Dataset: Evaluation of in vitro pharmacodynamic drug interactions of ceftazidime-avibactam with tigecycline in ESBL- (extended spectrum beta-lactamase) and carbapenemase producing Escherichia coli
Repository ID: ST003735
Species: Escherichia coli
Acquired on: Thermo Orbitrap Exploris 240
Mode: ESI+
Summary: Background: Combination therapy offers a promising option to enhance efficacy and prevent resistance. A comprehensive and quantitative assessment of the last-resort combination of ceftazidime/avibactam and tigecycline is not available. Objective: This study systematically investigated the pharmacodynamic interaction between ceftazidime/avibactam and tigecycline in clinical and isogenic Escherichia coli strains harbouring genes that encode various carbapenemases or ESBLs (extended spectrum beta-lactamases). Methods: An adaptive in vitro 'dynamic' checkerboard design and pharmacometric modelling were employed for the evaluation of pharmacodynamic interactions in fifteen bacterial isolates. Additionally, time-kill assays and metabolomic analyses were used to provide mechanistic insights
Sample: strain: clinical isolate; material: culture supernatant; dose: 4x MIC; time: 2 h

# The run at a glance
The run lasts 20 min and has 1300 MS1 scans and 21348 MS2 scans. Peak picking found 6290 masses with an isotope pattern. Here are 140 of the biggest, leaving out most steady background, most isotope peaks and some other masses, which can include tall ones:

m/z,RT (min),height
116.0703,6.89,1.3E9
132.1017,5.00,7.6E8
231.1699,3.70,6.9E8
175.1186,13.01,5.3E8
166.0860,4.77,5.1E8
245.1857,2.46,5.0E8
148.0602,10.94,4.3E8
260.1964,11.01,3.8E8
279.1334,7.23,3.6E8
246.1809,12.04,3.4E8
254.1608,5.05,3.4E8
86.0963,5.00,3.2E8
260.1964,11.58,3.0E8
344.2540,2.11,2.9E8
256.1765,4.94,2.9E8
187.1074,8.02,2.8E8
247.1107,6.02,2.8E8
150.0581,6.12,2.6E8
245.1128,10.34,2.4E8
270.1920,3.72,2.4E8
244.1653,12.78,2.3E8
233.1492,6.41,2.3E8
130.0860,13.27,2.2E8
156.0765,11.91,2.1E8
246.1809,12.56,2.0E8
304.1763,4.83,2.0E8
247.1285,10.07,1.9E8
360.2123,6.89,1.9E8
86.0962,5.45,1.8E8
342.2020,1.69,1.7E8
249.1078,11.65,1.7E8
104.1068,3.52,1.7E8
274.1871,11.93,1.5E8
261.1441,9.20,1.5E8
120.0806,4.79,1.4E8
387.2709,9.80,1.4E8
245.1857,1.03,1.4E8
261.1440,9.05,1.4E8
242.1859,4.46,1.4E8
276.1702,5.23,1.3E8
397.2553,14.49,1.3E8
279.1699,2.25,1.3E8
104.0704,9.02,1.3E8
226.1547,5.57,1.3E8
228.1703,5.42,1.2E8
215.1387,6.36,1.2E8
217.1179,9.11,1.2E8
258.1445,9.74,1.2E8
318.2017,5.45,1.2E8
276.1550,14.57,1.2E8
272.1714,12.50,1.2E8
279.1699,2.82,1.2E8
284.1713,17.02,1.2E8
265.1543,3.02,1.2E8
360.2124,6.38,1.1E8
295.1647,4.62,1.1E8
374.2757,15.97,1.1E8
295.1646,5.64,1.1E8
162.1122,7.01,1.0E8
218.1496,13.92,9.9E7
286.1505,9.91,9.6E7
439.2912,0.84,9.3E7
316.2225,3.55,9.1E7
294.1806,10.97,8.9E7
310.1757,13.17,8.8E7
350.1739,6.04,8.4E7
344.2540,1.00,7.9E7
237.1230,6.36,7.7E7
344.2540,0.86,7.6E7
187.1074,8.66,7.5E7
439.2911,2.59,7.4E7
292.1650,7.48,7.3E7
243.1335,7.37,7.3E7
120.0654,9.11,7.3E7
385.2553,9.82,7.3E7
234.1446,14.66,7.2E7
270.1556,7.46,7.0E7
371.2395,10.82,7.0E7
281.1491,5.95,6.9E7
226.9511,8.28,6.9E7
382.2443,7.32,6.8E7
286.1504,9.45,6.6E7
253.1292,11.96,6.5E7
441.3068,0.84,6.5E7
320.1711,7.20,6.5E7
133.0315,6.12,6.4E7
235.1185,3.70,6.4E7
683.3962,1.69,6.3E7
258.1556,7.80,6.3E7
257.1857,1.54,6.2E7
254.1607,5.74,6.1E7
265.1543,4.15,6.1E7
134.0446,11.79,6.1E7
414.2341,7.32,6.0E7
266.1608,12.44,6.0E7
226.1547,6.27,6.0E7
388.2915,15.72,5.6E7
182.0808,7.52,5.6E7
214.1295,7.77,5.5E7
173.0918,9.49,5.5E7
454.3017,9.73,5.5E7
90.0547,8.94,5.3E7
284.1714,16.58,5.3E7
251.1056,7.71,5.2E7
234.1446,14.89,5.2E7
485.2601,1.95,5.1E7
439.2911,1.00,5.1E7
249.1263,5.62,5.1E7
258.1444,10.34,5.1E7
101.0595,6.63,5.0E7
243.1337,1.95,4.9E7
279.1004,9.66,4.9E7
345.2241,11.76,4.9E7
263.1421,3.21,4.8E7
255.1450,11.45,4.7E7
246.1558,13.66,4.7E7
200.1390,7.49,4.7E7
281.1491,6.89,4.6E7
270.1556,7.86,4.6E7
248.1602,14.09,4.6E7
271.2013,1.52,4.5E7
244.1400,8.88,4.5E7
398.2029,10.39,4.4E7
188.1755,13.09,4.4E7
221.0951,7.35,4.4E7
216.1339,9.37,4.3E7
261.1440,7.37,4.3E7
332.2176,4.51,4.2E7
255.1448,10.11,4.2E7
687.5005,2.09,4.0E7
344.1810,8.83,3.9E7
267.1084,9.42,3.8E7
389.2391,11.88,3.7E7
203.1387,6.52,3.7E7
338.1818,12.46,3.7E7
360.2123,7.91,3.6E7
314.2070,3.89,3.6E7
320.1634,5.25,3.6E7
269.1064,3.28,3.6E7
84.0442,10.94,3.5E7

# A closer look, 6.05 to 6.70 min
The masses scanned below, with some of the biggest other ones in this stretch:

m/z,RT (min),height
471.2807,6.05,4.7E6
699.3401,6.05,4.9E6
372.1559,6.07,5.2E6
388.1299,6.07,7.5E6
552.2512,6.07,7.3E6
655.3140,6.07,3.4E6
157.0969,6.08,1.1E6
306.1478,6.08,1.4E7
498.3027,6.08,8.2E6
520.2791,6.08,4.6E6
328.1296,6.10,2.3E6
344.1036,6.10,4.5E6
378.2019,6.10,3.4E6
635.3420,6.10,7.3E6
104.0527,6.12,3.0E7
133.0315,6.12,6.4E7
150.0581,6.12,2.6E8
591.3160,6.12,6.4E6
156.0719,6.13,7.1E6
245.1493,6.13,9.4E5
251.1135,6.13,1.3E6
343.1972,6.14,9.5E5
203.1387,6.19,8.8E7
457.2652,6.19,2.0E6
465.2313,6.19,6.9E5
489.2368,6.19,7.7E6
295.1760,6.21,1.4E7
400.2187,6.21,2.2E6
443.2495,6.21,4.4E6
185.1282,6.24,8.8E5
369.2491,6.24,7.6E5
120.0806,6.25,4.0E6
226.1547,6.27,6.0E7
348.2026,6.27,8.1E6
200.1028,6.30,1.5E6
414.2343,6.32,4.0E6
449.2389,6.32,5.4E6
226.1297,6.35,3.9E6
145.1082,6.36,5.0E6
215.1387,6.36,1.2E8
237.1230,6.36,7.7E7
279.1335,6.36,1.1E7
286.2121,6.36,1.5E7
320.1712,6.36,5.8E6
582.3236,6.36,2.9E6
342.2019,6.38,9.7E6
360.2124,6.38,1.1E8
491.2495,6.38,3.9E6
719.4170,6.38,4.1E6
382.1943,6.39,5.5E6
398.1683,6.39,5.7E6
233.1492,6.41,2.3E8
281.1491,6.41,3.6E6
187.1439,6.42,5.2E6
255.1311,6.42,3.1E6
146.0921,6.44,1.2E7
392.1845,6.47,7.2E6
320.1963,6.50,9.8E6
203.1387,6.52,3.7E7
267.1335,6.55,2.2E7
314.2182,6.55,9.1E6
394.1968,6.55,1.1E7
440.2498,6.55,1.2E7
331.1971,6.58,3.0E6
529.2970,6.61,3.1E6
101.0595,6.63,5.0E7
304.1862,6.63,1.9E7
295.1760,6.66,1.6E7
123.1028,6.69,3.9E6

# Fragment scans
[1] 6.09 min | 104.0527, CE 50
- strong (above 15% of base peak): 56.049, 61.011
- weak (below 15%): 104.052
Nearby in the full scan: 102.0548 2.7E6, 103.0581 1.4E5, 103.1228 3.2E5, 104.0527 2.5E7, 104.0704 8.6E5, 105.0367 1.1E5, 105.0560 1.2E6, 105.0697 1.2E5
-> The ion is C4H10NS+. Possibly formed in the source. Confidence 1.00.
Peaks:
- 104.052 C4H10NS+ (precursor)
- 61.011 C2H5S+ (C2H5N lost)
- 56.049 C3H6N+ (CH4S lost)

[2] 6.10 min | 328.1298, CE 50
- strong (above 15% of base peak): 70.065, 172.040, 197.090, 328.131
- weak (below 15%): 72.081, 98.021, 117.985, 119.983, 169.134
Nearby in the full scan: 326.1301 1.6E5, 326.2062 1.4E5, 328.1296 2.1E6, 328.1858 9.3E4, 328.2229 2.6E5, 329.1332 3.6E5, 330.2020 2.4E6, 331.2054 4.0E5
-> C12H23N3NaO4S+; most likely C12H23N3O4S as [M+Na]+. No structure assigned. Confidence 0.98. Class: Carboxylic acids and derivatives.
Possible structures for C12H23N3O4S [M+Na]+ (probability):
- Gly-Val-Met, CSCCC(NC(=O)C(NC(=O)CN)C(C)C)C(=O)O 14%
- Val-Gly-Met, CSCCC(NC(=O)CNC(=O)C(N)C(C)C)C(=O)O 3%
- something else 83%
Peaks:
- 328.131 C12H23N3NaO4S+ (precursor)
- 197.090 C7H14N2NaO3+
- 169.134 C9H17N2O+
- 98.021 C2H5NNaO2+
- 72.081 C4H10N+
- 70.065 C4H8N+

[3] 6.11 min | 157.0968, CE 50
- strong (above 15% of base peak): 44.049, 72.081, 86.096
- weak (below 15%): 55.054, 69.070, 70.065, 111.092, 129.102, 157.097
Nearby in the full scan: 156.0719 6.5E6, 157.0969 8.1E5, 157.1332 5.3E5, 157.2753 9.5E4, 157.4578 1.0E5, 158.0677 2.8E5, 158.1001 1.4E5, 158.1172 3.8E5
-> C7H13N2O2+; most likely C7H12N2O2 as [M+H]+. No structure assigned. Confidence 0.91.
Peaks:
- 157.097 C7H13N2O2+ (precursor)
- 129.102 C6H13N2O+ (CO lost)
- 111.092 C6H11N2+ (CH2O2 lost)
- 86.096 C5H12N+ (C2HNO2 lost)
- 72.081 C4H10N+ (C3H3NO2 lost)
- 69.070 C5H9+ (C2H4N2O2 lost)
- 55.054 C4H7+
- 44.049 C2H6N+

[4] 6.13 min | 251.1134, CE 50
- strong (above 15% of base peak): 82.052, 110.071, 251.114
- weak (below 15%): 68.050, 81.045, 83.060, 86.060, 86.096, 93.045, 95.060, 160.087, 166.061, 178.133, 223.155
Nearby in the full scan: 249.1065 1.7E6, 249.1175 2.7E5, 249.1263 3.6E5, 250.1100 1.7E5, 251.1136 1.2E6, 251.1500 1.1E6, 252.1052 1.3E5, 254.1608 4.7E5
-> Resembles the [M+H]+ spectrum of Cyclo(his-pro) (O=C1NC(Cc2cnc[nH]2)C(=O)N2CCCC12, m/z 235.1190); the precursor differs by +O. Formula C11H14N4O3, [M+H]+. Probably an extra oxygen (hydroxylated or oxidized form); the site is not known. The scaffold is a hypothesis.
Peaks:
- 251.114 C11H15N4O3+ (precursor)
- 166.061 C7H8N3O2+ (C4H7NO lost)
- 110.071 C5H8N3+
- 95.060 C5H7N2+
- 93.045 C5H5N2+
- 86.060 C4H8NO+
- 83.060 C4H7N2+
- 81.045 C4H5N2+
- 68.050 C4H6N+

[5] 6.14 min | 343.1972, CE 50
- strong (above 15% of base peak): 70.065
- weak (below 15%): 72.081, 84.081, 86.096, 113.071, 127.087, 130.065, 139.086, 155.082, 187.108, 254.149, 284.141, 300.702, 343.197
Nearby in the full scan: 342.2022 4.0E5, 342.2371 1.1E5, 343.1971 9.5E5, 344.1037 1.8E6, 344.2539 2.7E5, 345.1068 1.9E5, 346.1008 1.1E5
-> C15H27N4O5+; most likely C15H26N4O5 as [M+H]+. No structure assigned. Confidence 0.96. Class: Polypeptides.
Possible structures for C15H26N4O5 [M+H]+ (probability):
- CC(NC(=O)C1CCCN1C(=O)CNC(=O)C(N)C(C)C)C(=O)O (in silico) 23%
- something else 77%
Peaks:
- 343.197 C15H27N4O5+ (precursor)
- 254.149 C12H20N3O3+ (C3H7NO2 lost)
- 187.108 C8H15N2O3+
- 155.082 C7H11N2O2+
- 130.065 C9H8N+
- 127.087 C6H11N2O+
- 86.096 C5H12N+
- 72.081 C4H10N+
- 70.065 C4H8N+

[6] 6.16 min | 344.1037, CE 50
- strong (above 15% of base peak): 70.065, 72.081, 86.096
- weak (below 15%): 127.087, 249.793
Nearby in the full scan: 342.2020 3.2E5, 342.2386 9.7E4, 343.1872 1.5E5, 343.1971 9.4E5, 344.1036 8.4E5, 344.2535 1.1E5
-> Elutes with scan 2, and together they fit one molecule, C12H23N3O4S, as [M+Na]+ there and [M+K]+ here. So this ion is probably C12H23KN3O4S+.
Peaks:
- 127.087 C6H11N2O+
- 86.096 C5H12N+
- 72.081 C4H10N+
- 70.065 C4H8N+

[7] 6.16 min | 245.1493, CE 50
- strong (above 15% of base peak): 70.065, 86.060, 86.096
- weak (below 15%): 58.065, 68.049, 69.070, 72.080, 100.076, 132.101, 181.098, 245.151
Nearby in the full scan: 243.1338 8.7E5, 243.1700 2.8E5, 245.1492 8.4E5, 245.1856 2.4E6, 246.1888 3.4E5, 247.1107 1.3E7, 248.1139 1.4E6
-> C11H21N2O4+; most likely C11H20N2O4 as [M+H]+. No structure assigned. Confidence 0.99. Class: Carboxylic acids and derivatives.
Peaks:
- 245.151 C11H21N2O4+ (precursor)
- 86.096 C5H12N+
- 86.060 C4H8NO+
- 70.065 C4H8N+
- 69.070 C5H9+
- 68.049 C4H6N+
- 58.065 C3H8N+

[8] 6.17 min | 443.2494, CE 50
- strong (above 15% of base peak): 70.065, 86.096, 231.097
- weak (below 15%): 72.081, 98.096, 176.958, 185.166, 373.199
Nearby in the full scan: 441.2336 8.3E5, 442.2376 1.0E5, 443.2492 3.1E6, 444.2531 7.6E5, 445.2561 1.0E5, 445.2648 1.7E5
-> C20H35N4O7+; most likely C20H34N4O7 as [M+H]+. No structure assigned. Confidence 0.99.
Possible structures for C20H34N4O7 [M+H]+ (probability):
- CCC(C)C(N)C(=O)NC(C(=O)N1CCCC1C(=O)NC(CC(=O)O)C(=O)O)C(C)C (in silico) 8%
- CCC(C)C(NC(=O)C(N)C(C)C)C(=O)N1CCCC1C(=O)NC(CC(=O)O)C(=O)O (in silico) 3%
- something else 89%
Peaks:
- 231.097 C9H15N2O5+
- 86.096 C5H12N+
- 72.081 C4H10N+
- 70.065 C4H8N+

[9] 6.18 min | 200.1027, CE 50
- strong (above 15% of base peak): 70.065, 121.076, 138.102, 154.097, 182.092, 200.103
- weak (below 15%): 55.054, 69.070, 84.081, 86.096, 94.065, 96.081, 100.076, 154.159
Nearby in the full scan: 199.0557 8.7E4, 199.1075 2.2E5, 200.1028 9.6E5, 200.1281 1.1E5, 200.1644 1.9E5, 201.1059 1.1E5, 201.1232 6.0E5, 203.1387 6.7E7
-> C8H14N3O3+; most likely C8H13N3O3 as [M+H]+. No structure assigned. Confidence 0.75.
Peaks:
- 200.103 C8H14N3O3+ (precursor)
- 182.092 C8H12N3O2+ (H2O lost)
- 154.097 C7H12N3O+ (CH2O2 lost)
- 138.102 C7H12N3+ (CH2O3 lost)
- 121.076 C7H9N2+ (CH5NO3 lost)
- 100.076 C5H10NO+
- 96.081 C6H10N+
- 94.065 C6H8N+
- 86.096 C5H12N+
- 84.081 C5H10N+
- 70.065 C4H8N+
- 69.070 C5H9+
- 55.054 C4H7+

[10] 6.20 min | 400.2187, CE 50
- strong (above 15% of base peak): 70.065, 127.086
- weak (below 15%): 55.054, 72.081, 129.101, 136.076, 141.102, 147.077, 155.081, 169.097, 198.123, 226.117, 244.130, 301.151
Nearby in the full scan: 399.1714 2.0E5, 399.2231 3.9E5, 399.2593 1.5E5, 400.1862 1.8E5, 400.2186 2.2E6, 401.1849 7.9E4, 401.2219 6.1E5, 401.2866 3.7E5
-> C17H30N5O6+; most likely C17H29N5O6 as [M+H]+. No structure assigned. Confidence 0.99. Class: Polypeptides.
Possible structures for C17H29N5O6 [M+H]+ (probability):
- CC(NC(=O)C1CCCN1C(=O)CNC(=O)C(N)C(C)C)C(=O)NCC(=O)O (in silico) 20%
- something else 80%
Peaks:
- 244.130 C10H18N3O4+
- 169.097 C8H13N2O2+
- 155.081 C7H11N2O2+
- 141.102 C7H13N2O+
- 136.076 C8H10NO+
- 127.086 C6H11N2O+
- 72.081 C4H10N+
- 70.065 C4H8N+

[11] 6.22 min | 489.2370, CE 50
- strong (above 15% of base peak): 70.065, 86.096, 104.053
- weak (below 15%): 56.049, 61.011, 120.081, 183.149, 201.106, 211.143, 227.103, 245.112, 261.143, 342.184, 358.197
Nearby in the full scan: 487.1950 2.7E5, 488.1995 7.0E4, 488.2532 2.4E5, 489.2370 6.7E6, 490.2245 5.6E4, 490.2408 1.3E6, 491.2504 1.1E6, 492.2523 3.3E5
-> C21H37N4O7S+; most likely C21H36N4O7S as [M+H]+. No structure assigned. Confidence 0.97.
Possible structures for C21H36N4O7S [M+H]+ (probability):
- CCC(C)C(NC(=O)C1CCCN1C(=O)C(N)CCSC)C(=O)NC(CCC(=O)O)C(=O)O (in silico) 15%
- something else 85%
Peaks:
- 358.197 C16H28N3O6+
- 245.112 C10H17N2O5+
- 211.143 C11H19N2O2+
- 201.106 C9H17N2OS+
- 183.149 C10H19N2O+
- 104.053 C4H10NS+
- 86.096 C5H12N+
- 70.065 C4H8N+
- 61.011 C2H5S+
- 56.049 C3H6N+

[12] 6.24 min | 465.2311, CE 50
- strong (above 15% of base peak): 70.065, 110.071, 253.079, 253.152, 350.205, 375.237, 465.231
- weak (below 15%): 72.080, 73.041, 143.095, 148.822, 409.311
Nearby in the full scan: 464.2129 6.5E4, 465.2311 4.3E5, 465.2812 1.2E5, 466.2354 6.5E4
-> Appears at about the same time as scan 8, and together they fit one molecule, C20H34N4O7, as [M+H]+ there and [M+Na]+ here. So this ion is probably C20H34N4NaO7+.
Peaks:
- 465.231 C20H34N4NaO7+ (precursor)
- 350.205 C16H29N3NaO4+
- 253.152 C11H22N2NaO3+
- 110.071 C5H8N3+
- 72.080 C4H10N+
- 70.065 C4H8N+

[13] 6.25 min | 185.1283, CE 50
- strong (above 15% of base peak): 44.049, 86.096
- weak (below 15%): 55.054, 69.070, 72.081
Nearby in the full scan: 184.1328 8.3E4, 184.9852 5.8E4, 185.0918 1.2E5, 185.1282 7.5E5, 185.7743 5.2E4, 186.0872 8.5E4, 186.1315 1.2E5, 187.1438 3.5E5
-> The ion is C9H17N2O2+. Confidence 1.00.
Peaks:
- 86.096 C5H12N+ (C4H5NO2 lost)
- 72.081 C4H10N+
- 69.070 C5H9+
- 55.054 C4H7+
- 44.049 C2H6N+

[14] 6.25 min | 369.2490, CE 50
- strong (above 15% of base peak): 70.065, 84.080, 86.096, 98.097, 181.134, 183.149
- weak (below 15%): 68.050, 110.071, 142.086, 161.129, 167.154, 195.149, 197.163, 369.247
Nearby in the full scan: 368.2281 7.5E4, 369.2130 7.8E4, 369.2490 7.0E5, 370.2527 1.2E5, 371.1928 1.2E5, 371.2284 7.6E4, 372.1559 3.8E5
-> Best ion formula, uncertain: C18H33N4O4+. Confidence 0.65.
Peaks:
- 369.247 C18H33N4O4+ (precursor)
- 195.149 C11H19N2O+
- 183.149 C10H19N2O+
- 181.134 C10H17N2O+
- 167.154 C10H19N2+
- 161.129 C7H17N2O2+
- 142.086 C7H12NO2+
- 110.071 C5H8N3+
- 98.097 C6H12N+
- 86.096 C5H12N+
- 84.080 C5H10N+
- 70.065 C4H8N+
- 68.050 C4H6N+

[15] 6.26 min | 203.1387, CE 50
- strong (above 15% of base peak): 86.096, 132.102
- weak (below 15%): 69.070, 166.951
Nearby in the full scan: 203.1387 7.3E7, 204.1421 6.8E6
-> C9H19N2O3+; most likely C9H18N2O3 as [M+H]+. No structure assigned. Confidence 0.99. Class: Carboxylic acids and derivatives.
Possible structures for C9H18N2O3 [M+H]+ (probability):
- Ala-Ile, CCC(C)C(NC(=O)C(C)N)C(=O)O 24%
- Ala-Leu, CC(C)CC(NC(=O)C(C)N)C(=O)O 4%
- something else 72%
Peaks:
- 132.102 C6H14NO2+ (C3H5NO lost)
- 86.096 C5H12N+

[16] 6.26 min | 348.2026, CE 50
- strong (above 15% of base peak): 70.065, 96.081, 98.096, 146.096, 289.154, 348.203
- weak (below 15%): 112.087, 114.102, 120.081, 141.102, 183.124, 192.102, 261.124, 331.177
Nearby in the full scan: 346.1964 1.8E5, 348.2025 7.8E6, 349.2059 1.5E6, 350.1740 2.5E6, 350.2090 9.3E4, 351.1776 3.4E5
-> The ion is C17H26N5O3+. Confidence 0.93.
Peaks:
- 348.203 C17H26N5O3+ (precursor)
- 331.177 C17H23N4O3+ (NH3 lost)
- 289.154 C16H21N2O3+ (CH5N3 lost)
- 192.102 C11H14NO2+
- 183.124 C8H15N4O+
- 146.096 C10H12N+
- 141.102 C7H13N2O+
- 120.081 C8H10N+
- 114.102 C5H12N3+
- 112.087 C5H10N3+
- 98.096 C6H12N+
- 96.081 C6H10N+
- 70.065 C4H8N+

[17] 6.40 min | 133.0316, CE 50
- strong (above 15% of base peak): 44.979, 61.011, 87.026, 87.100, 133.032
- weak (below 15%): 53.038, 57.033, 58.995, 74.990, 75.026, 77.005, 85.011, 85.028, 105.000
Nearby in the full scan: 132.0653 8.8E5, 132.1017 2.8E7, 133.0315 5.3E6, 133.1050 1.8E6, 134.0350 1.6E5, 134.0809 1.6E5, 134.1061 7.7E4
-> The ion is C5H9O2S+. Confidence 1.00.
Peaks:
- 133.032 C5H9O2S+ (precursor)
- 105.000 C3H5O2S+ (C2H4 lost)
- 87.026 C4H7S+ (CH2O2 lost)
- 85.028 C4H5O2+ (CH4S lost)
- 85.011 C4H5S+ (CH4O2 lost)
- 77.005 C2H5OS+ (C3H4O lost)
- 75.026 C3H7S+ (C2H2O2 lost)
- 74.990 C2H3OS+ (C3H6O lost)
- 61.011 C2H5S+ (C3H4O2 lost)
- 58.995 C2H3S+ (C3H6O2 lost)
- 57.033 C3H5O+ (C2H4OS lost)
- 53.038 C4H5+ (CH4O2S lost)
- 44.979 CHS+ (C4H8O2 lost)

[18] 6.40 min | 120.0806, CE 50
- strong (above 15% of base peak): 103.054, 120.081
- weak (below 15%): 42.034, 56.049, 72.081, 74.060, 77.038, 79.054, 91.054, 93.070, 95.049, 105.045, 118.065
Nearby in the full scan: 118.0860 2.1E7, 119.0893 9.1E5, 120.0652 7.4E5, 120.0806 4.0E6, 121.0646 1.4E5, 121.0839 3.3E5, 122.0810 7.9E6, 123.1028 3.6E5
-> The ion is C8H10N+. Possibly formed in the source. Confidence 1.00.
Peaks:
- 120.081 C8H10N+ (precursor)
- 103.054 C8H7+ (NH3 lost)
- 93.070 C7H9+ (HCN lost)
- 91.054 C7H7+ (CH3N lost)
- 77.038 C6H5+ (C2H5N lost)
- 56.049 C3H6N+ (C5H4 lost)

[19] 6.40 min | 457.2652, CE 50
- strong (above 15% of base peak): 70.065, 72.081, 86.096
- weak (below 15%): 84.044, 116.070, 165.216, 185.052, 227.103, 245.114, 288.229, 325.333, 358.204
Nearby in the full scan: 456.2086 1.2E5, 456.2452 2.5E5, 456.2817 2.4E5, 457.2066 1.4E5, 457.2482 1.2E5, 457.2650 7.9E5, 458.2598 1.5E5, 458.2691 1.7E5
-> C21H37N4O7+; most likely C21H36N4O7 as [M+H]+. No structure assigned. Confidence 0.99.
Peaks:
- 227.103 C10H15N2O4+
- 116.070 C5H10NO2+
- 86.096 C5H12N+
- 72.081 C4H10N+
- 70.065 C4H8N+

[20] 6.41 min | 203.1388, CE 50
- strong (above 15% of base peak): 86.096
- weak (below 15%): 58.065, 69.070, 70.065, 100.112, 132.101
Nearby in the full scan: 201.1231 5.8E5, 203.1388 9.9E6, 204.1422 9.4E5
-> C9H19N2O3+; most likely C9H18N2O3 as [M+H]+. No structure assigned. Confidence 0.99. Class: Carboxylic acids and derivatives.
Possible structures for C9H18N2O3 [M+H]+ (probability):
- Ala-Ile, CCC(C)C(NC(=O)C(C)N)C(=O)O 24%
- Ala-Leu, CC(C)CC(NC(=O)C(C)N)C(=O)O 4%
- something else 72%
Peaks:
- 132.101 C6H14NO2+ (C3H5NO lost)
- 86.096 C5H12N+
- 69.070 C5H9+

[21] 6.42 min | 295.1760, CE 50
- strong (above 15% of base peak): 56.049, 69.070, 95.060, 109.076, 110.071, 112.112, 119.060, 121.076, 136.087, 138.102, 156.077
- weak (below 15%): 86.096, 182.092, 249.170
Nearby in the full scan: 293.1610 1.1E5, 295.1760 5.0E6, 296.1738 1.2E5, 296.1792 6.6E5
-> C14H23N4O3+; most likely C14H22N4O3 as [M+H]+. No structure assigned. Confidence 0.80. Class: Carboxylic acids and derivatives.
Peaks:
- 249.170 C13H21N4O+ (CH2O2 lost)
- 182.092 C8H12N3O2+
- 156.077 C6H10N3O2+
- 138.102 C7H12N3+
- 136.087 C7H10N3+
- 121.076 C7H9N2+
- 119.060 C7H7N2+
- 112.112 C7H14N+
- 110.071 C5H8N3+
- 109.076 C6H9N2+
- 95.060 C5H7N2+
- 86.096 C5H12N+
- 69.070 C5H9+
- 56.049 C3H6N+

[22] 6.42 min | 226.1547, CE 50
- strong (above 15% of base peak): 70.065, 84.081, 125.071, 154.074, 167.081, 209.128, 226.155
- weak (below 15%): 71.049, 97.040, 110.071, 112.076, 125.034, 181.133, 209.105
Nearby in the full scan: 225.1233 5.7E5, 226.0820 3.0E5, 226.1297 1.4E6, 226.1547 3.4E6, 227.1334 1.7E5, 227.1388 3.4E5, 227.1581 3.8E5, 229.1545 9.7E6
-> The ion is C11H20N3O2+. Confidence 0.99. Class: Carboxylic acids and derivatives. Possibly formed in the source.
Peaks:
- 226.155 C11H20N3O2+ (precursor)
- 209.128 C11H17N2O2+ (NH3 lost)
- 181.133 C10H17N2O+ (CH3NO lost)
- 167.081 C8H11N2O2+ (C3H9N lost)
- 154.074 C7H10N2O2+•
- 125.071 C6H9N2O+
- 125.034 C5H5N2O2+
- 112.076 C6H10NO+
- 110.071 C5H8N3+
- 97.040 C4H5N2O+
- 84.081 C5H10N+
- 71.049 C4H7O+
- 70.065 C4H8N+

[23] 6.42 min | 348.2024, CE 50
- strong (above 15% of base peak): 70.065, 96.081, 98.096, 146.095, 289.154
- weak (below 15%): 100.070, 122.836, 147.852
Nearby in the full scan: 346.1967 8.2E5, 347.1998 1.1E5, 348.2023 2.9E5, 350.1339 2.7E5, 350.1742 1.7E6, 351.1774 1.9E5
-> The ion is C17H26N5O3+. Confidence 0.93. Class: Carboxylic acids and derivatives.
Peaks:
- 289.154 C16H21N2O3+ (CH5N3 lost)
- 146.095 C10H12N+
- 98.096 C6H12N+
- 96.081 C6H10N+
- 70.065 C4H8N+

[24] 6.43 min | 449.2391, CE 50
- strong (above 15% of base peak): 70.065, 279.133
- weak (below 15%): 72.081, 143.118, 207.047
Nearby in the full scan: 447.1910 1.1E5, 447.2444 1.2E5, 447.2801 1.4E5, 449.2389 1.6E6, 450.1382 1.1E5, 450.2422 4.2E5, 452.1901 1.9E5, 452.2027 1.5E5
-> C22H33N4O6+; most likely C22H32N4O6 as [M+H]+. No structure assigned. Confidence 1.00. Class: Polypeptides.
Possible structures for C22H32N4O6 [M+H]+ (probability):
- CC(N)C(=O)NC(C(=O)N1CCCC1C(=O)NC(Cc1ccc(O)cc1)C(=O)O)C(C)C (in silico) 10%
- something else 90%
Peaks:
- 279.133 C14H19N2O4+
- 143.118 C7H15N2O+
- 72.081 C4H10N+
- 70.065 C4H8N+

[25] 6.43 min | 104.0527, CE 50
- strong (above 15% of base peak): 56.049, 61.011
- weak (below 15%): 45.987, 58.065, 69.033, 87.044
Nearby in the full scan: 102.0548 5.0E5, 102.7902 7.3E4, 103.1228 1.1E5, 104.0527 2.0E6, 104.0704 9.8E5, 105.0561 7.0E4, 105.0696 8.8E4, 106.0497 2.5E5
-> The ion is C4H10NS+. Possibly formed in the source. Confidence 1.00.
Peaks:
- 61.011 C2H5S+ (C2H5N lost)
- 56.049 C3H6N+ (CH4S lost)

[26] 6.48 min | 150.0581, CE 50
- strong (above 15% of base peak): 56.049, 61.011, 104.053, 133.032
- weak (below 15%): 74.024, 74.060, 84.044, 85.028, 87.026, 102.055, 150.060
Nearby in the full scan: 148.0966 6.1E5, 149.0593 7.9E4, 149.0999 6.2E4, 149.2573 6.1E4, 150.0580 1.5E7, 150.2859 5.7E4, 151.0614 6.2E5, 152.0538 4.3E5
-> Level 2: Methionine | C5H11NO2S | [M+H]+ | CSCCC(N)C(=O)O.
Peaks:
- 150.060 C5H12NO2S+ (precursor)
- 133.032 C5H9O2S+ (NH3 lost)
- 104.053 C4H10NS+ (CH2O2 lost)
- 102.055 C4H8NO2+ (CH4S lost)
- 87.026 C4H7S+ (CH5NO2 lost)
- 85.028 C4H5O2+
- 84.044 C4H6NO+
- 74.060 C3H8NO+ (C2H4OS lost)
- 74.024 C2H4NO2+ (C3H8S lost)
- 61.011 C2H5S+ (C3H7NO2 lost)
- 56.049 C3H6N+ (C2H6O2S lost)

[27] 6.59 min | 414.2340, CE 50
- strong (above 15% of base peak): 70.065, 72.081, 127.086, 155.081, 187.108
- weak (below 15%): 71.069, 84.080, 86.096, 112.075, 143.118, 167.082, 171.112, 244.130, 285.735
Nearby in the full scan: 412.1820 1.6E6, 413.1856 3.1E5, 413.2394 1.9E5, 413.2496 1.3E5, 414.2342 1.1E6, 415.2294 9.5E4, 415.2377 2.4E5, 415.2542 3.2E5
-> Tentatively CC(N)C(=O)NC(C(=O)NCC(=O)N1CCCC1C(=O)NC(C)C(=O)O)C(C)C or a related isomer (C18H31N5O6, [M+H]+). Confidence 0.51. Class: Polypeptides.
Possible structures for C18H31N5O6 [M+H]+ (probability):
- CC(N)C(=O)NC(C(=O)NCC(=O)N1CCCC1C(=O)NC(C)C(=O)O)C(C)C 39%
- CC(NC(=O)C1CCCN1C(=O)CNC(=O)C(C)NC(=O)C(N)C(C)C)C(=O)O (in silico) 3%
- something else 58%
Peaks:
- 244.130 C10H18N3O4+
- 187.108 C8H15N2O3+
- 171.112 C8H15N2O2+
- 155.081 C7H11N2O2+
- 143.118 C7H15N2O+
- 127.086 C6H11N2O+
- 86.096 C5H12N+
- 72.081 C4H10N+
- 70.065 C4H8N+

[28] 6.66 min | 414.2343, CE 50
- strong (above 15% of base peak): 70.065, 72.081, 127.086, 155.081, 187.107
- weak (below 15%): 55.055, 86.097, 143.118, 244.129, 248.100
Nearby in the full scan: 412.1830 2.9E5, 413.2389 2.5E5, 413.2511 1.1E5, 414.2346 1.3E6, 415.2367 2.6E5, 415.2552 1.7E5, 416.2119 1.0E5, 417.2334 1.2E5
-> Tentatively CC(N)C(=O)NC(C(=O)NCC(=O)N1CCCC1C(=O)NC(C)C(=O)O)C(C)C or a related isomer (C18H31N5O6, [M+H]+). Confidence 0.51. Class: Polypeptides.
Possible structures for C18H31N5O6 [M+H]+ (probability):
- CC(N)C(=O)NC(C(=O)NCC(=O)N1CCCC1C(=O)NC(C)C(=O)O)C(C)C 39%
- CC(NC(=O)C1CCCN1C(=O)CNC(=O)C(C)NC(=O)C(N)C(C)C)C(=O)O (in silico) 3%
- something else 58%
Peaks:
- 244.129 C10H18N3O4+
- 187.107 C8H15N2O3+
- 155.081 C7H11N2O2+
- 143.118 C7H15N2O+
- 127.086 C6H11N2O+
- 86.097 C5H12N+
- 72.081 C4H10N+
- 70.065 C4H8N+

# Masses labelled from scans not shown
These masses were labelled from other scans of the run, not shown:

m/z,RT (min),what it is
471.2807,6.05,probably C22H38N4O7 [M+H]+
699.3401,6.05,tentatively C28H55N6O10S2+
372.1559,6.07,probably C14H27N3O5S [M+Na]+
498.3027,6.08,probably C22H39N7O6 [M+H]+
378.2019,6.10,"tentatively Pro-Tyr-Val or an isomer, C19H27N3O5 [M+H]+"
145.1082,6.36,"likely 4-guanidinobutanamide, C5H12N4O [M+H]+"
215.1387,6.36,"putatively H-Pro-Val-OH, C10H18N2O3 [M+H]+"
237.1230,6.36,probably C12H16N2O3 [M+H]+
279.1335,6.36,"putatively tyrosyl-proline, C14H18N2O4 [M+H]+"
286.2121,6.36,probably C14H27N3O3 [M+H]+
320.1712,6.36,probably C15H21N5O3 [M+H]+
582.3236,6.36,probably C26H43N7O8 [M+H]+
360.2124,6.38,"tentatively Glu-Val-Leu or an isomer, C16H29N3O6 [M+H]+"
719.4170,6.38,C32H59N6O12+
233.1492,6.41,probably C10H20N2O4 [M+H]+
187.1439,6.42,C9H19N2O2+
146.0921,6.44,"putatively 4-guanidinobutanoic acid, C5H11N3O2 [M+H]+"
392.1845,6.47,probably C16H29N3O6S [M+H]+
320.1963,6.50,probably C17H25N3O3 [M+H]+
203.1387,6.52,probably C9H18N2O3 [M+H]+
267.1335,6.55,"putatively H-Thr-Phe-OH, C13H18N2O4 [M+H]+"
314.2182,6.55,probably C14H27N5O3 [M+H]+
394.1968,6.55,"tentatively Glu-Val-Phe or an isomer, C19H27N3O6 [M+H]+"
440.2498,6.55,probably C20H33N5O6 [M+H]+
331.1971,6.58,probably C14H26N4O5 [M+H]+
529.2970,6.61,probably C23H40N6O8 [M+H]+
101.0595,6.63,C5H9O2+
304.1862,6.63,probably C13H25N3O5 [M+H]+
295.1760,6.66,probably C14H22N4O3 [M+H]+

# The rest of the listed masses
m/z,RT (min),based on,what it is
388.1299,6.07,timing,probably [M+K]+ of the molecule that gives 372.1559 (C14H27N3O5S)
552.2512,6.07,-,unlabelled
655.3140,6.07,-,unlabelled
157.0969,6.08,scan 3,probably C7H12N2O2 [M+H]+
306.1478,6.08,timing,probably [M+H]+ of the molecule that gives 344.1036 (C12H23N3O4S)
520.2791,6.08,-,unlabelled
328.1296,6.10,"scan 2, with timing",probably [M+Na]+ of the molecule that gives 344.1036 (C12H23N3O4S)
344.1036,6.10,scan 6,probably C12H23N3O4S [M+K]+
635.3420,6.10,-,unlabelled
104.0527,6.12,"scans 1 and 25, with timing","C4H10NS+, probably an in-source fragment of the molecule that gives 150.0581 (putatively Methionine)"
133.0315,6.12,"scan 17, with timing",probably [M+H-NH3]+ of the molecule that gives 150.0581 (putatively Methionine)
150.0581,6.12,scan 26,"putatively Methionine, C5H11NO2S [M+H]+"
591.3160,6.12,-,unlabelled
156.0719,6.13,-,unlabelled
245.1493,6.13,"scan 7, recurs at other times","probably C11H20N2O4 [M+H]+ (perhaps background, or a peak's tail)"
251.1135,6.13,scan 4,probably C11H14N4O3 [M+H]+
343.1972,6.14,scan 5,probably C15H26N4O5 [M+H]+
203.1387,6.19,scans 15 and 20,probably C9H18N2O3 [M+H]+
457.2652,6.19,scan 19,probably C21H36N4O7 [M+H]+
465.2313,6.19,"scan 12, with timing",probably [M+Na]+ of the molecule that gives 443.2495 (C20H34N4O7)
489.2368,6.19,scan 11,probably C21H36N4O7S [M+H]+
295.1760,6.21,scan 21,probably C14H22N4O3 [M+H]+
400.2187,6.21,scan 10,probably C17H29N5O6 [M+H]+
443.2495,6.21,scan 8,probably C20H34N4O7 [M+H]+
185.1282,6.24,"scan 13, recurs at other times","C9H17N2O2+ (perhaps background, or a peak's tail)"
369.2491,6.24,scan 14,tentatively C18H33N4O4+
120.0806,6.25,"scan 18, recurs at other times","C8H10N+ (perhaps background, or a peak's tail)"
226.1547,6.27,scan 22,C11H20N3O2+
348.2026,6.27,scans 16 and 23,C17H26N5O3+
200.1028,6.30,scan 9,probably C8H13N3O3 [M+H]+
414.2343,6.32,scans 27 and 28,"tentatively CC(N)C(=O)NC(C(=O)NCC(=O)N1CCCC1C(=O)NC(C)C(=O)O)C(C)C or an isomer, C18H31N5O6 [M+H]+"
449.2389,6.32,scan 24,probably C22H32N4O6 [M+H]+
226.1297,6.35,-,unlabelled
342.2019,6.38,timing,probably [M+H-H2O]+ of the molecule that gives 360.2124 (tentatively Glu-Val-Leu or an isomer)
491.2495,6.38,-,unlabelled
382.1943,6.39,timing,probably [M+Na]+ of the molecule that gives 360.2124 (tentatively Glu-Val-Leu or an isomer)
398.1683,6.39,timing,probably [M+K]+ of the molecule that gives 360.2124 (tentatively Glu-Val-Leu or an isomer)
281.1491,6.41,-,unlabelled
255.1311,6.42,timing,probably [M+Na]+ of the molecule that gives 233.1492 (C10H20N2O4)
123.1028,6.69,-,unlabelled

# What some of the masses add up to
- At 6.07 min, 2 masses probably come from one molecule, C14H27N3O5S: 372.1559 [M+Na]+ and 388.1299 [M+K]+.
- At 6.10 min, 3 masses probably come from one molecule, C12H23N3O4S: 344.1036 [M+K]+, 306.1478 [M+H]+ and 328.1296 [M+Na]+.
- At 6.12 min, 3 masses probably come from one molecule, putatively Methionine (C5H11NO2S): 150.0581 [M+H]+, 133.0315 [M+H-NH3]+ and 104.0527 fragment.
- At 6.21 min, 2 masses probably come from one molecule, C20H34N4O7: 443.2495 [M+H]+ and 465.2313 [M+Na]+.
- At 6.38 min, 4 masses probably come from one molecule, tentatively Glu-Val-Leu or an isomer (C16H29N3O6): 360.2124 [M+H]+, 382.1943 [M+Na]+, 398.1683 [M+K]+ and 342.2019 [M+H-H2O]+.
- At 6.41 min, 2 masses probably come from one molecule, C10H20N2O4: 233.1492 [M+H]+ and 255.1311 [M+Na]+.